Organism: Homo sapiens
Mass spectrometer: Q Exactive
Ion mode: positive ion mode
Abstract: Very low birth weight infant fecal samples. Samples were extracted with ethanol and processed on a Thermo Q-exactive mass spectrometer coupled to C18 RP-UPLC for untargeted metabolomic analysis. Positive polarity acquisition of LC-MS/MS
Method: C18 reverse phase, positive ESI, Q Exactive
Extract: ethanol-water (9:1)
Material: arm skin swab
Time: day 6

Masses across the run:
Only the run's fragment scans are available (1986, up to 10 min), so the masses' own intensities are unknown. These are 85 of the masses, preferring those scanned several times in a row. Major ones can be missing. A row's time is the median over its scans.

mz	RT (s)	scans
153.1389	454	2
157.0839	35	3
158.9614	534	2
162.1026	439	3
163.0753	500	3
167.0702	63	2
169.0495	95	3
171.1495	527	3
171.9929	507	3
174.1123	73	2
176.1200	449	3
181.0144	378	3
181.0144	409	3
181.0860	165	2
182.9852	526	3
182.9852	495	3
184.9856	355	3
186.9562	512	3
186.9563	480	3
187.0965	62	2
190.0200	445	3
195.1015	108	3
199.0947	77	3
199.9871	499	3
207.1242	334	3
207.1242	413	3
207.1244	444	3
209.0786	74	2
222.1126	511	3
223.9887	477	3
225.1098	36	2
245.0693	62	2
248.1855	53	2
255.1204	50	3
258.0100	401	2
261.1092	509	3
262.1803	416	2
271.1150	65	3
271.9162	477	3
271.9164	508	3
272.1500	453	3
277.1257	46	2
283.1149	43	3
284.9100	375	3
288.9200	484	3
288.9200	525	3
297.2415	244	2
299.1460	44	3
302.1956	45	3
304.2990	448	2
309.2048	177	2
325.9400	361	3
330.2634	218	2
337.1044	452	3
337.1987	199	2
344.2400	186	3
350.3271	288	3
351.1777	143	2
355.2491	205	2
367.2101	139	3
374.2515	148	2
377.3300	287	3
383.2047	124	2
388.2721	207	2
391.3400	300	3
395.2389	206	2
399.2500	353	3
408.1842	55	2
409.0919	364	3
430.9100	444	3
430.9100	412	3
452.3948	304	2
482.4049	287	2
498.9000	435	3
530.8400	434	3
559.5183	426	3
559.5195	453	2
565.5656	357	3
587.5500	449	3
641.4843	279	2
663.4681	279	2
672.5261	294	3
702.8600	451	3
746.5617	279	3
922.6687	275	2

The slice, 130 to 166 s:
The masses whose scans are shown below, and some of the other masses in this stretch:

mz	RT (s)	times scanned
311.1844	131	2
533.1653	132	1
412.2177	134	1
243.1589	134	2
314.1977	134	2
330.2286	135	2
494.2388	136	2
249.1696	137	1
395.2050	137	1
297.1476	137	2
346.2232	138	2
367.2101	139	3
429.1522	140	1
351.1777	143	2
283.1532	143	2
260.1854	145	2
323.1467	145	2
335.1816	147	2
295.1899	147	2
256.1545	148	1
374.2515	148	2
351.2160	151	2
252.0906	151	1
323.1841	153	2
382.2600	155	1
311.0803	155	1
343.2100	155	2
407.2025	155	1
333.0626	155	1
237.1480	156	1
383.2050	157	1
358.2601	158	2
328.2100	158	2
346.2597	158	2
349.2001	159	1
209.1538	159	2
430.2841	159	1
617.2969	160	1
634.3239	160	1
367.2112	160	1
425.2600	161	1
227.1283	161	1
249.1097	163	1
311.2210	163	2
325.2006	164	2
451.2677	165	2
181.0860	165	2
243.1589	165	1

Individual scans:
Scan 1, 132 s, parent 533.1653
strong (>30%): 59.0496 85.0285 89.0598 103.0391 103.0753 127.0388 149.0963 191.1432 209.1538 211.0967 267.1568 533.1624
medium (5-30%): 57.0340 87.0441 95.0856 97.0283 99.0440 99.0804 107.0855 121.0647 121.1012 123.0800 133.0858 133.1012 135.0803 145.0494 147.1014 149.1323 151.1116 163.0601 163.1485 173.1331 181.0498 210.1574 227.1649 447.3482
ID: Tentative composition C24H30NaO12+. This ion alone may not settle the call. (p = 0.62).
Annotated peaks:
57.0340 C3H5O+
59.0496 C3H7O+
85.0285 C4H5O2+
87.0441 C4H7O2+
89.0598 C4H9O2+
95.0856 C7H11+
97.0283 C5H5O2+
99.0440 C5H7O2+
99.0804 C6H11O+
103.0391 C4H7O3+
103.0753 C5H11O2+
107.0855 C8H11+
121.0647 C8H9O+
121.1012 C9H13+
123.0800 C8H11O+
127.0388 C6H7O3+
133.0858 C6H13O3+
133.1012 C10H13+
135.0803 C9H11O+
145.0494 C6H9O4+
147.1014 C7H15O3+
149.0963 C10H13O+
149.1323 C11H17+
151.1116 C10H15O+
163.0601 C6H11O5+
163.1485 C12H19+
173.1331 C13H17+
181.0498 C9H9O4+
191.1432 C13H19O+
209.1538 C13H21O2+
211.0967 C11H15O4+
227.1649 C13H23O3+
267.1568 C13H24NaO4+
533.1624 precursor

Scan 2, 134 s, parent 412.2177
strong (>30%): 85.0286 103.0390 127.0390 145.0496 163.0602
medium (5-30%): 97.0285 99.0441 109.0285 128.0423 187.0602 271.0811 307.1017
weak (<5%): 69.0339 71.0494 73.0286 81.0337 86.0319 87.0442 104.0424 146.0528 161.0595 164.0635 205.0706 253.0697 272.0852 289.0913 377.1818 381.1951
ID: Ion C17H34NO10+, likely [M+NH4]+ of C17H30O10; structure open. (p = 0.99). Class: Saccharolipids.
Annotated peaks:
69.0339 C4H5O+
85.0286 C4H5O2+
97.0285 C5H5O2+
99.0441 C5H7O2+
103.0390 C4H7O3+
109.0285 C6H5O2+
127.0390 C6H7O3+
145.0496 C6H9O4+
163.0602 C6H11O5+
187.0602 C8H11O5+
Candidates for C17H30O10 [M+NH4]+, with the chance of each:
CCCC(C)OC1OC(COC(=O)CC(C)(O)CC(=O)O)C(O)C(O)C1O, p=0.24
CC(C)CCOC1OC(COC(=O)CC(C)(O)CC(=O)O)C(O)C(O)C1O (in silico), p=0.03
not listed, p=0.73

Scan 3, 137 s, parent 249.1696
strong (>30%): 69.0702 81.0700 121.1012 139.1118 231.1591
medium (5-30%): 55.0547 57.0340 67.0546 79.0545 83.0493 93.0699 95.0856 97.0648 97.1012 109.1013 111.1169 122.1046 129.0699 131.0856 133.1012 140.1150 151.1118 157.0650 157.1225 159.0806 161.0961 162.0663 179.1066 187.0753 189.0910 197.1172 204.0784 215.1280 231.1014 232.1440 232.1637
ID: Ion C12H25O5+, likely [M+H]+ of C12H24O5; structure open. (p = 0.95). Class: Fatty Acyls.
Annotated peaks:
55.0547 C4H7+
57.0340 C3H5O+
67.0546 C5H7+
69.0702 C5H9+
79.0545 C6H7+
81.0700 C6H9+
83.0493 C5H7O+
93.0699 C7H9+
95.0856 C7H11+
97.0648 C6H9O+
97.1012 C7H13+
109.1013 C8H13+
111.1169 C8H15+
121.1012 C9H13+
129.0699 C10H9+
131.0856 C10H11+
133.1012 C10H13+
139.1118 C9H15O+
151.1118 C10H15O+
157.1225 C9H17O2+
161.0961 C11H13O+
179.1066 C11H15O2+
197.1172 C11H17O3+
215.1280 C11H19O4+
231.1591 C12H23O4+

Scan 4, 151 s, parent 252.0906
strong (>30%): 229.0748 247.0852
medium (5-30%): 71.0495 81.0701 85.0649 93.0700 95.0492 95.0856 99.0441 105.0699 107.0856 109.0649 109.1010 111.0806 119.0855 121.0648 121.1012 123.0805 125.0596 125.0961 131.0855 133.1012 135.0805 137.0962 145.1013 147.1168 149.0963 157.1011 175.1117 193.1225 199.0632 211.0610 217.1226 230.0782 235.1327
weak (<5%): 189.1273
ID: Low-mass fragments fit 147.1168 C11H15+, 145.1013 C11H13+, 133.1012 C10H13+, 131.0855 C10H11+, 121.1012 C9H13+, 119.0855 C9H11+, 109.1010 C8H13+, 107.0856 C8H11+, 105.0699 C8H9+, 95.0856 C7H11+, 93.0700 C7H9+, 81.0701 C6H9+. Formula: undetermined. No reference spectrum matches.

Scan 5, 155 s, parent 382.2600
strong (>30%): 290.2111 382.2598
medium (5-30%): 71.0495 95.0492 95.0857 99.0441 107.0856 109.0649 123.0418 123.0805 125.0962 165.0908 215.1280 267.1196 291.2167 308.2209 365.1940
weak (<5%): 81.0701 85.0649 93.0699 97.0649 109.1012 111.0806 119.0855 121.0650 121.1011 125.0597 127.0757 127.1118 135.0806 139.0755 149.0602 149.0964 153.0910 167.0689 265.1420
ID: Tentative composition C21H36NO5+. (p = 0.73).
Annotated peaks:
71.0495 C4H7O+
81.0701 C6H9+
85.0649 C5H9O+
93.0699 C7H9+
95.0492 C6H7O+
95.0857 C7H11+
97.0649 C6H9O+
99.0441 C5H7O2+
107.0856 C8H11+
109.0649 C7H9O+
109.1012 C8H13+
111.0806 C7H11O+
119.0855 C9H11+
121.0650 C8H9O+
121.1011 C9H13+
123.0805 C8H11O+
125.0597 C7H9O2+
125.0962 C8H13O+
127.0757 C7H11O2+
127.1118 C8H15O+
135.0806 C9H11O+
139.0755 C8H11O2+
149.0602 C9H9O2+
149.0964 C10H13O+
153.0910 C9H13O2+
165.0908 C10H13O2+
215.1280 C11H19O4+
265.1420 C15H21O4+
290.2111 C18H28NO2+
308.2209 C18H30NO3+
382.2598 precursor

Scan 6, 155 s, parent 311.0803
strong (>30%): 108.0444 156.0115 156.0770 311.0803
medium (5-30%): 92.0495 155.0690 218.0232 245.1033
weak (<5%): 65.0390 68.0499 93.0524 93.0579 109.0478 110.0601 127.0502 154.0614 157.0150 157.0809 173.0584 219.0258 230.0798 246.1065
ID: Sulfadimethoxine, C12H14N4O4S, [M+H]+, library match (level 2). SMILES COc1cc(NS(=O)(=O)c2ccc(N)cc2)nc(OC)n1 Could also be Sulfadoxine (COc1ncnc(NS(=O)(=O)c2ccc(N)cc2)c1OC).
Annotated peaks:
65.0390 C5H5+
92.0495 C6H6N+
108.0444 C6H6NO+
110.0601 C6H8NO+
127.0502 C5H7N2O2+
154.0614 C6H8N3O2+
156.0115 C6H6NO2S+
156.0770 C6H10N3O2+
218.0232 C6H8N3O4S+
245.1033 C12H13N4O2+
311.0803 precursor

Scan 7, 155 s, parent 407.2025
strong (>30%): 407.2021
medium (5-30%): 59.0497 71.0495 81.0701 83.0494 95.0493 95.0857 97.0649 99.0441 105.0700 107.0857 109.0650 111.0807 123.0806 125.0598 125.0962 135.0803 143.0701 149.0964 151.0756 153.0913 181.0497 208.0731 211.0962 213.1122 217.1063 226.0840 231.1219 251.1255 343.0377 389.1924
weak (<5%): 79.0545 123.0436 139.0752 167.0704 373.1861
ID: Ion C20H32NaO7+, likely [M+Na]+ of C20H32O7; structure open. This scan alone may not settle the call. (p = 0.74).
Annotated peaks:
59.0497 C3H7O+
71.0495 C4H7O+
79.0545 C6H7+
81.0701 C6H9+
83.0494 C5H7O+
95.0493 C6H7O+
95.0857 C7H11+
97.0649 C6H9O+
99.0441 C5H7O2+
105.0700 C8H9+
107.0857 C8H11+
109.0650 C7H9O+
111.0807 C7H11O+
123.0436 C7H7O2+
123.0806 C8H11O+
125.0598 C7H9O2+
125.0962 C8H13O+
135.0803 C9H11O+
139.0752 C8H11O2+
143.0701 C7H11O3+
149.0964 C10H13O+
151.0756 C9H11O2+
153.0913 C9H13O2+
167.0704 C9H11O3+
181.0497 C9H9O4+
208.0731 C11H12O4+•
211.0962 C11H15O4+
213.1122 C11H17O4+
217.1063 C10H17O5+
226.0840 C11H14O5+•
251.1255 C12H20NaO4+
389.1924 C20H30NaO6+
407.2021 precursor

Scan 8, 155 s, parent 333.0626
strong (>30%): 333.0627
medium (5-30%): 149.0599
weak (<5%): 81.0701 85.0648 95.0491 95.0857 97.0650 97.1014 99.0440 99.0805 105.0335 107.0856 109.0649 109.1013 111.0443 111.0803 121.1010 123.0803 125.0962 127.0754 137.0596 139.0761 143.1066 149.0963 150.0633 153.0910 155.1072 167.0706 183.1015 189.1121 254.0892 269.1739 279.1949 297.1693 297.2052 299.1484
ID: Comes out with scan 6, and together they fit one molecule, C12H14N4O4S, as [M+H]+ there and [M+Na]+ here. [M+Na]+ of C12H14N4O4S; a weak lead is Sulfadimethoxine, COc1cc(NS(=O)(=O)c2ccc(N)cc2)nc(OC)n1 or something close to it. This ion alone may not settle the call. (p = 0.68).
Annotated peaks:
81.0701 C6H9+
85.0648 C5H9O+
95.0491 C6H7O+
95.0857 C7H11+
97.0650 C6H9O+
99.0440 C5H7O2+
99.0805 C6H11O+
105.0335 C7H5O+
107.0856 C8H11+
109.0649 C7H9O+
109.1013 C8H13+
111.0443 C6H7O2+
111.0803 C7H11O+
121.1010 C9H13+
123.0803 C8H11O+
125.0962 C8H13O+
127.0754 C7H11O2+
137.0596 C8H9O2+
139.0761 C8H11O2+
149.0599 C9H9O2+
149.0963 C10H13O+
153.0910 C9H13O2+
167.0706 C9H11O3+
254.0892 C12H13N3NaO2+
333.0627 precursor

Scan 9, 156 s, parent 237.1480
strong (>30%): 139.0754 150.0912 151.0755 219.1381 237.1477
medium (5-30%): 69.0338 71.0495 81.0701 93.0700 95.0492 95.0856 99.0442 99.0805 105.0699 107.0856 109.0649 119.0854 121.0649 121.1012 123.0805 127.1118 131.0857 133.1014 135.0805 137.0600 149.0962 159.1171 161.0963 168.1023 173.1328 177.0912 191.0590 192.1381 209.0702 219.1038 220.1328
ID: Ion C14H21O3+, likely [M+H]+ of C14H20O3; structure open. (p = 0.86).
Annotated peaks:
69.0338 C4H5O+
71.0495 C4H7O+
81.0701 C6H9+
93.0700 C7H9+
95.0492 C6H7O+
95.0856 C7H11+
99.0442 C5H7O2+
99.0805 C6H11O+
105.0699 C8H9+
107.0856 C8H11+
109.0649 C7H9O+
119.0854 C9H11+
121.0649 C8H9O+
121.1012 C9H13+
123.0805 C8H11O+
127.1118 C8H15O+
131.0857 C10H11+
133.1014 C10H13+
135.0805 C9H11O+
137.0600 C8H9O2+
139.0754 C8H11O2+
149.0962 C10H13O+
151.0755 C9H11O2+
159.1171 C12H15+
161.0963 C11H13O+
173.1328 C13H17+
177.0912 C11H13O2+
219.1381 C14H19O2+
237.1477 precursor

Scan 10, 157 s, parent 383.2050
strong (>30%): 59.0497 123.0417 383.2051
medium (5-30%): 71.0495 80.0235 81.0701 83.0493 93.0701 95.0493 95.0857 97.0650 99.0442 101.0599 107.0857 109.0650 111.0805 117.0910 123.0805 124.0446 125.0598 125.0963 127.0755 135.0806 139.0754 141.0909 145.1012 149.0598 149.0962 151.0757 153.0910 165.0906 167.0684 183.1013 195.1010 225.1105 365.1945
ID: [M+Na]+ of C18H32O7; best candidate, uncertain: Tributyl citrate, CCCCOC(=O)CC(O)(CC(=O)OCCCC)C(=O)OCCCC. The call may need more than this one scan. (p = 0.50).
Annotated peaks:
59.0497 C3H7O+
71.0495 C4H7O+
81.0701 C6H9+
83.0493 C5H7O+
93.0701 C7H9+
95.0493 C6H7O+
95.0857 C7H11+
97.0650 C6H9O+
99.0442 C5H7O2+
101.0599 C5H9O2+
107.0857 C8H11+
109.0650 C7H9O+
111.0805 C7H11O+
117.0910 C6H13O2+
123.0417 C5H8NaO2+
123.0805 C8H11O+
125.0598 C7H9O2+
125.0963 C8H13O+
127.0755 C7H11O2+
135.0806 C9H11O+
139.0754 C8H11O2+
141.0909 C8H13O2+
145.1012 C11H13+
149.0598 C9H9O2+
149.0962 C10H13O+
151.0757 C9H11O2+
153.0910 C9H13O2+
165.0906 C10H13O2+
167.0684 C7H12NaO3+
183.1013 C10H15O3+
195.1010 C11H15O3+
225.1105 C10H18NaO4+
365.1945 C18H30NaO6+
383.2051 precursor
Candidates for C18H32O7 [M+Na]+, with the chance of each:
Tributyl citrate, CCCCOC(=O)CC(O)(CC(=O)OCCCC)C(=O)OCCCC, p=0.50
not listed, p=0.50

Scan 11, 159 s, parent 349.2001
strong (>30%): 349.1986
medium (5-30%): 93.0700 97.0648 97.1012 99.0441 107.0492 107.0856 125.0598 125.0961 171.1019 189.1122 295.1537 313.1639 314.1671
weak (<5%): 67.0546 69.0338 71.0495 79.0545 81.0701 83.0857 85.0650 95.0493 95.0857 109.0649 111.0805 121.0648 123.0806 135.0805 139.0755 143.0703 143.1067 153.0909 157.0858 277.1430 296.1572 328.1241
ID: Tentative composition C20H29O5+. This scan alone may not settle the call. (p = 0.89).
Annotated peaks:
67.0546 C5H7+
69.0338 C4H5O+
71.0495 C4H7O+
79.0545 C6H7+
81.0701 C6H9+
83.0857 C6H11+
85.0650 C5H9O+
93.0700 C7H9+
95.0493 C6H7O+
95.0857 C7H11+
97.0648 C6H9O+
97.1012 C7H13+
99.0441 C5H7O2+
107.0492 C7H7O+
107.0856 C8H11+
109.0649 C7H9O+
111.0805 C7H11O+
121.0648 C8H9O+
123.0806 C8H11O+
125.0598 C7H9O2+
125.0961 C8H13O+
135.0805 C9H11O+
139.0755 C8H11O2+
143.0703 C7H11O3+
143.1067 C8H15O2+
153.0909 C9H13O2+
157.0858 C8H13O3+
171.1019 C9H15O3+
189.1122 C9H17O4+
277.1430 C16H21O4+
295.1537 C16H23O5+
349.1986 precursor

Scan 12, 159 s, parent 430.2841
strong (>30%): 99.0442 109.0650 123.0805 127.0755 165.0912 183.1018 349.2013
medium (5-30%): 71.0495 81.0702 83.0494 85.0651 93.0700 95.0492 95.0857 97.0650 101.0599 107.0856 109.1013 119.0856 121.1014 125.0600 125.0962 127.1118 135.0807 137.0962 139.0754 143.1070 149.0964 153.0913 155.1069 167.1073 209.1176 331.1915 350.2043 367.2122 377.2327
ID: Low-mass fragments fit 121.1014 C9H13+, 119.0856 C9H11+, 109.1013 C8H13+, 107.0856 C8H11+, 95.0857 C7H11+, 93.0700 C7H9+, 81.0702 C6H9+, 71.0495 C4H7O+. Formula: undetermined. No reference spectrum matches.

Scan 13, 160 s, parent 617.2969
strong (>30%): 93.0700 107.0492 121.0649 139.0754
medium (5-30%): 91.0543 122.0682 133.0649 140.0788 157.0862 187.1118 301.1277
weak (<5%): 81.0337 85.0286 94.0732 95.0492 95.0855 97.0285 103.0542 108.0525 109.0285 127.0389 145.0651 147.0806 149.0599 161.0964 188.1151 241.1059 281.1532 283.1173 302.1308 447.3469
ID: Tentative composition C33H45O11+. (p = 0.79).
Annotated peaks:
91.0543 C7H7+
93.0700 C7H9+
97.0285 C5H5O2+
107.0492 C7H7O+
121.0649 C8H9O+
133.0649 C9H9O+
139.0754 C8H11O2+
157.0862 C8H13O3+
187.1118 C13H15O+
281.1532 C19H21O2+
283.1173 C14H19O6+
301.1277 C14H21O7+

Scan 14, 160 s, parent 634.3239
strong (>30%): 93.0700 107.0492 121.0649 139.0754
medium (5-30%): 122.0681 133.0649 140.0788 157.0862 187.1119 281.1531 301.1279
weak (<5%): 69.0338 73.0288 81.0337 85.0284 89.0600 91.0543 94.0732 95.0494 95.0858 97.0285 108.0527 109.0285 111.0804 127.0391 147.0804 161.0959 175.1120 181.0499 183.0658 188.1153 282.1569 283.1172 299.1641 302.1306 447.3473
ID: Ion C33H48NO11+, likely [M+NH4]+ of C33H44O11; structure open. (p = 0.99).
Annotated peaks:
91.0543 C7H7+
93.0700 C7H9+
107.0492 C7H7O+
121.0649 C8H9O+
133.0649 C9H9O+
139.0754 C8H11O2+
157.0862 C8H13O3+
187.1119 C13H15O+
281.1531 C19H21O2+
301.1279 C14H21O7+

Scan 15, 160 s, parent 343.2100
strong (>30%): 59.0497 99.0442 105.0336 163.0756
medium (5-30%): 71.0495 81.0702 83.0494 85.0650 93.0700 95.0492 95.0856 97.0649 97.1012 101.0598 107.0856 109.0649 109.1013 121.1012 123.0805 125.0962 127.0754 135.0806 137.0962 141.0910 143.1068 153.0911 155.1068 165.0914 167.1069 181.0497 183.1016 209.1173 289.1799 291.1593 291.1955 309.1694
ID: Tentative composition C18H31O6+. (p = 0.78).
Annotated peaks:
59.0497 C3H7O+
71.0495 C4H7O+
81.0702 C6H9+
83.0494 C5H7O+
85.0650 C5H9O+
93.0700 C7H9+
95.0492 C6H7O+
95.0856 C7H11+
97.0649 C6H9O+
97.1012 C7H13+
99.0442 C5H7O2+
101.0598 C5H9O2+
105.0336 C7H5O+
107.0856 C8H11+
109.0649 C7H9O+
109.1013 C8H13+
121.1012 C9H13+
123.0805 C8H11O+
125.0962 C8H13O+
127.0754 C7H11O2+
135.0806 C9H11O+
137.0962 C9H13O+
141.0910 C8H13O2+
143.1068 C8H15O2+
153.0911 C9H13O2+
155.1068 C9H15O2+
163.0756 C10H11O2+
165.0914 C10H13O2+
167.1069 C10H15O2+
181.0497 C9H9O4+
183.1016 C10H15O3+
209.1173 C12H17O3+
289.1799 C18H25O3+
291.1593 C17H23O4+
309.1694 C17H25O5+

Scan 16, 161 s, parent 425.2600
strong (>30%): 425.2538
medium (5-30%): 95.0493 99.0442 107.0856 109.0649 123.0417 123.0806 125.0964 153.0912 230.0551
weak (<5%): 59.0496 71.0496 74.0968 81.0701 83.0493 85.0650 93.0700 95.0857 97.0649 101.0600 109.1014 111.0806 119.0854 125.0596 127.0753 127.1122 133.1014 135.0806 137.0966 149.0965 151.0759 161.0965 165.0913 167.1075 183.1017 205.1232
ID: Low-mass fragments fit 137.0966 C9H13O+, 133.1014 C10H13+, 127.1122 C8H15O+, 119.0854 C9H11+, 109.1014 C8H13+, 107.0856 C8H11+, 95.0857 C7H11+, 93.0700 C7H9+, 81.0701 C6H9+, 74.0968 C4H12N+, 71.0496 C4H7O+, 59.0496 C3H7O+. Formula: undetermined. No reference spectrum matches.

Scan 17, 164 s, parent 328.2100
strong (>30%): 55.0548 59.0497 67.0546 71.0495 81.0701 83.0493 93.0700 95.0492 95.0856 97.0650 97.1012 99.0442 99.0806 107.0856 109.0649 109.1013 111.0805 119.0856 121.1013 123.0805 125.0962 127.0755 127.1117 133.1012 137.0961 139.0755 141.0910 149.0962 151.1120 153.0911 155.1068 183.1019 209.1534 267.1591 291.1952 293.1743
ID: Tentative composition C17H30NO5+. This scan alone may not settle the call. (p = 0.71).
Annotated peaks:
55.0548 C4H7+
59.0497 C3H7O+
67.0546 C5H7+
71.0495 C4H7O+
81.0701 C6H9+
83.0493 C5H7O+
93.0700 C7H9+
95.0492 C6H7O+
95.0856 C7H11+
97.0650 C6H9O+
97.1012 C7H13+
99.0442 C5H7O2+
99.0806 C6H11O+
107.0856 C8H11+
109.0649 C7H9O+
109.1013 C8H13+
111.0805 C7H11O+
119.0856 C9H11+
121.1013 C9H13+
123.0805 C8H11O+
125.0962 C8H13O+
127.0755 C7H11O2+
127.1117 C8H15O+
133.1012 C10H13+
137.0961 C9H13O+
139.0755 C8H11O2+
141.0910 C8H13O2+
149.0962 C10H13O+
151.1120 C10H15O+
153.0911 C9H13O2+
155.1068 C9H15O2+
183.1019 C10H15O3+
209.1534 C13H21O2+
267.1591 C15H23O4+
293.1743 C17H25O4+

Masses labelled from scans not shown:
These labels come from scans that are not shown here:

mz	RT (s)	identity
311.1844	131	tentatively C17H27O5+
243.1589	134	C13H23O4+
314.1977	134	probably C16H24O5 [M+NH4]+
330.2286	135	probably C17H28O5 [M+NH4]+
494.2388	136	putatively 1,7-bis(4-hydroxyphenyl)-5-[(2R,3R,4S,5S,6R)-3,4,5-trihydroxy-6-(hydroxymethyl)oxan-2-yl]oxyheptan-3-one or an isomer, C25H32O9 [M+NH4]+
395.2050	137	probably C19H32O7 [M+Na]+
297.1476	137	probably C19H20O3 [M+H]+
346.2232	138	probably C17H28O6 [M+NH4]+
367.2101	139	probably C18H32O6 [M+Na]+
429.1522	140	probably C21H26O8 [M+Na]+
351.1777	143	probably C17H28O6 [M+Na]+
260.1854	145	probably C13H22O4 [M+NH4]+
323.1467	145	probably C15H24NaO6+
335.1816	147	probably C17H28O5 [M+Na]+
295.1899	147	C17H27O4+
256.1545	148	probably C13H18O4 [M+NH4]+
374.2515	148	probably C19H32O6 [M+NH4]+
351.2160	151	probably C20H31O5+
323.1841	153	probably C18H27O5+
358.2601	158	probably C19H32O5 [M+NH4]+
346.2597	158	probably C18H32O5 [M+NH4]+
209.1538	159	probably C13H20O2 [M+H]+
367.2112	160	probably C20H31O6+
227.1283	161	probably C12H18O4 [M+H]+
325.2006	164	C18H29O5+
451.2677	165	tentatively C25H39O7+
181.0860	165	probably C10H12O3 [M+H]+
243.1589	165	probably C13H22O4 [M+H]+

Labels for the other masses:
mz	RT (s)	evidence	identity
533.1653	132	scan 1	tentatively C24H30NaO12+
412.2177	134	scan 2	probably C17H30O10 [M+NH4]+
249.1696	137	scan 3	probably C12H24O5 [M+H]+
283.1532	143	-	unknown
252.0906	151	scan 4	unknown
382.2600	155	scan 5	tentatively C21H36NO5+
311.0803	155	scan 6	putatively Sulfadimethoxine or an isomer, C12H14N4O4S [M+H]+, often an added standard
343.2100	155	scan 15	tentatively C18H31O6+
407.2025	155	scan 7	probably C20H32O7 [M+Na]+
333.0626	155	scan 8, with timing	probably [M+Na]+ of the molecule that gives 311.0803 (putatively Sulfadimethoxine or an isomer), often an added standard
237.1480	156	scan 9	probably C14H20O3 [M+H]+
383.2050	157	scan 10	tentatively Tributyl citrate, C18H32O7 [M+Na]+, usually a lab contaminant
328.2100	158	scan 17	tentatively C17H30NO5+
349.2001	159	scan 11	tentatively C20H29O5+
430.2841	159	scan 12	unknown
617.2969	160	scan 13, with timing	probably [M+H]+ of the molecule that gives 634.3239 (C33H44O11)
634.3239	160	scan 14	probably C33H44O11 [M+NH4]+
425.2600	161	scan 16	unknown
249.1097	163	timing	probably [M+Na]+ of the molecule that gives 227.1283 (C12H18O4)
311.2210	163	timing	probably [M+H-H2O]+ of the molecule that gives 346.2597 (C18H32O5)

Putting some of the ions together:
- At 155 s, 2 masses probably come from one molecule, putatively Sulfadimethoxine or an isomer (C12H14N4O4S), often an added standard: 311.0803 [M+H]+ and 333.0626 [M+Na]+.
- At 158 s, 2 masses probably come from one molecule, C18H32O5: 346.2597 [M+NH4]+ and 311.2210 [M+H-H2O]+.
- At 160 s, 2 masses probably come from one molecule, C33H44O11: 634.3239 [M+NH4]+ and 617.2969 [M+H]+.
- At 161 s, 2 masses probably come from one molecule, C12H18O4: 227.1283 [M+H]+ and 249.1097 [M+Na]+.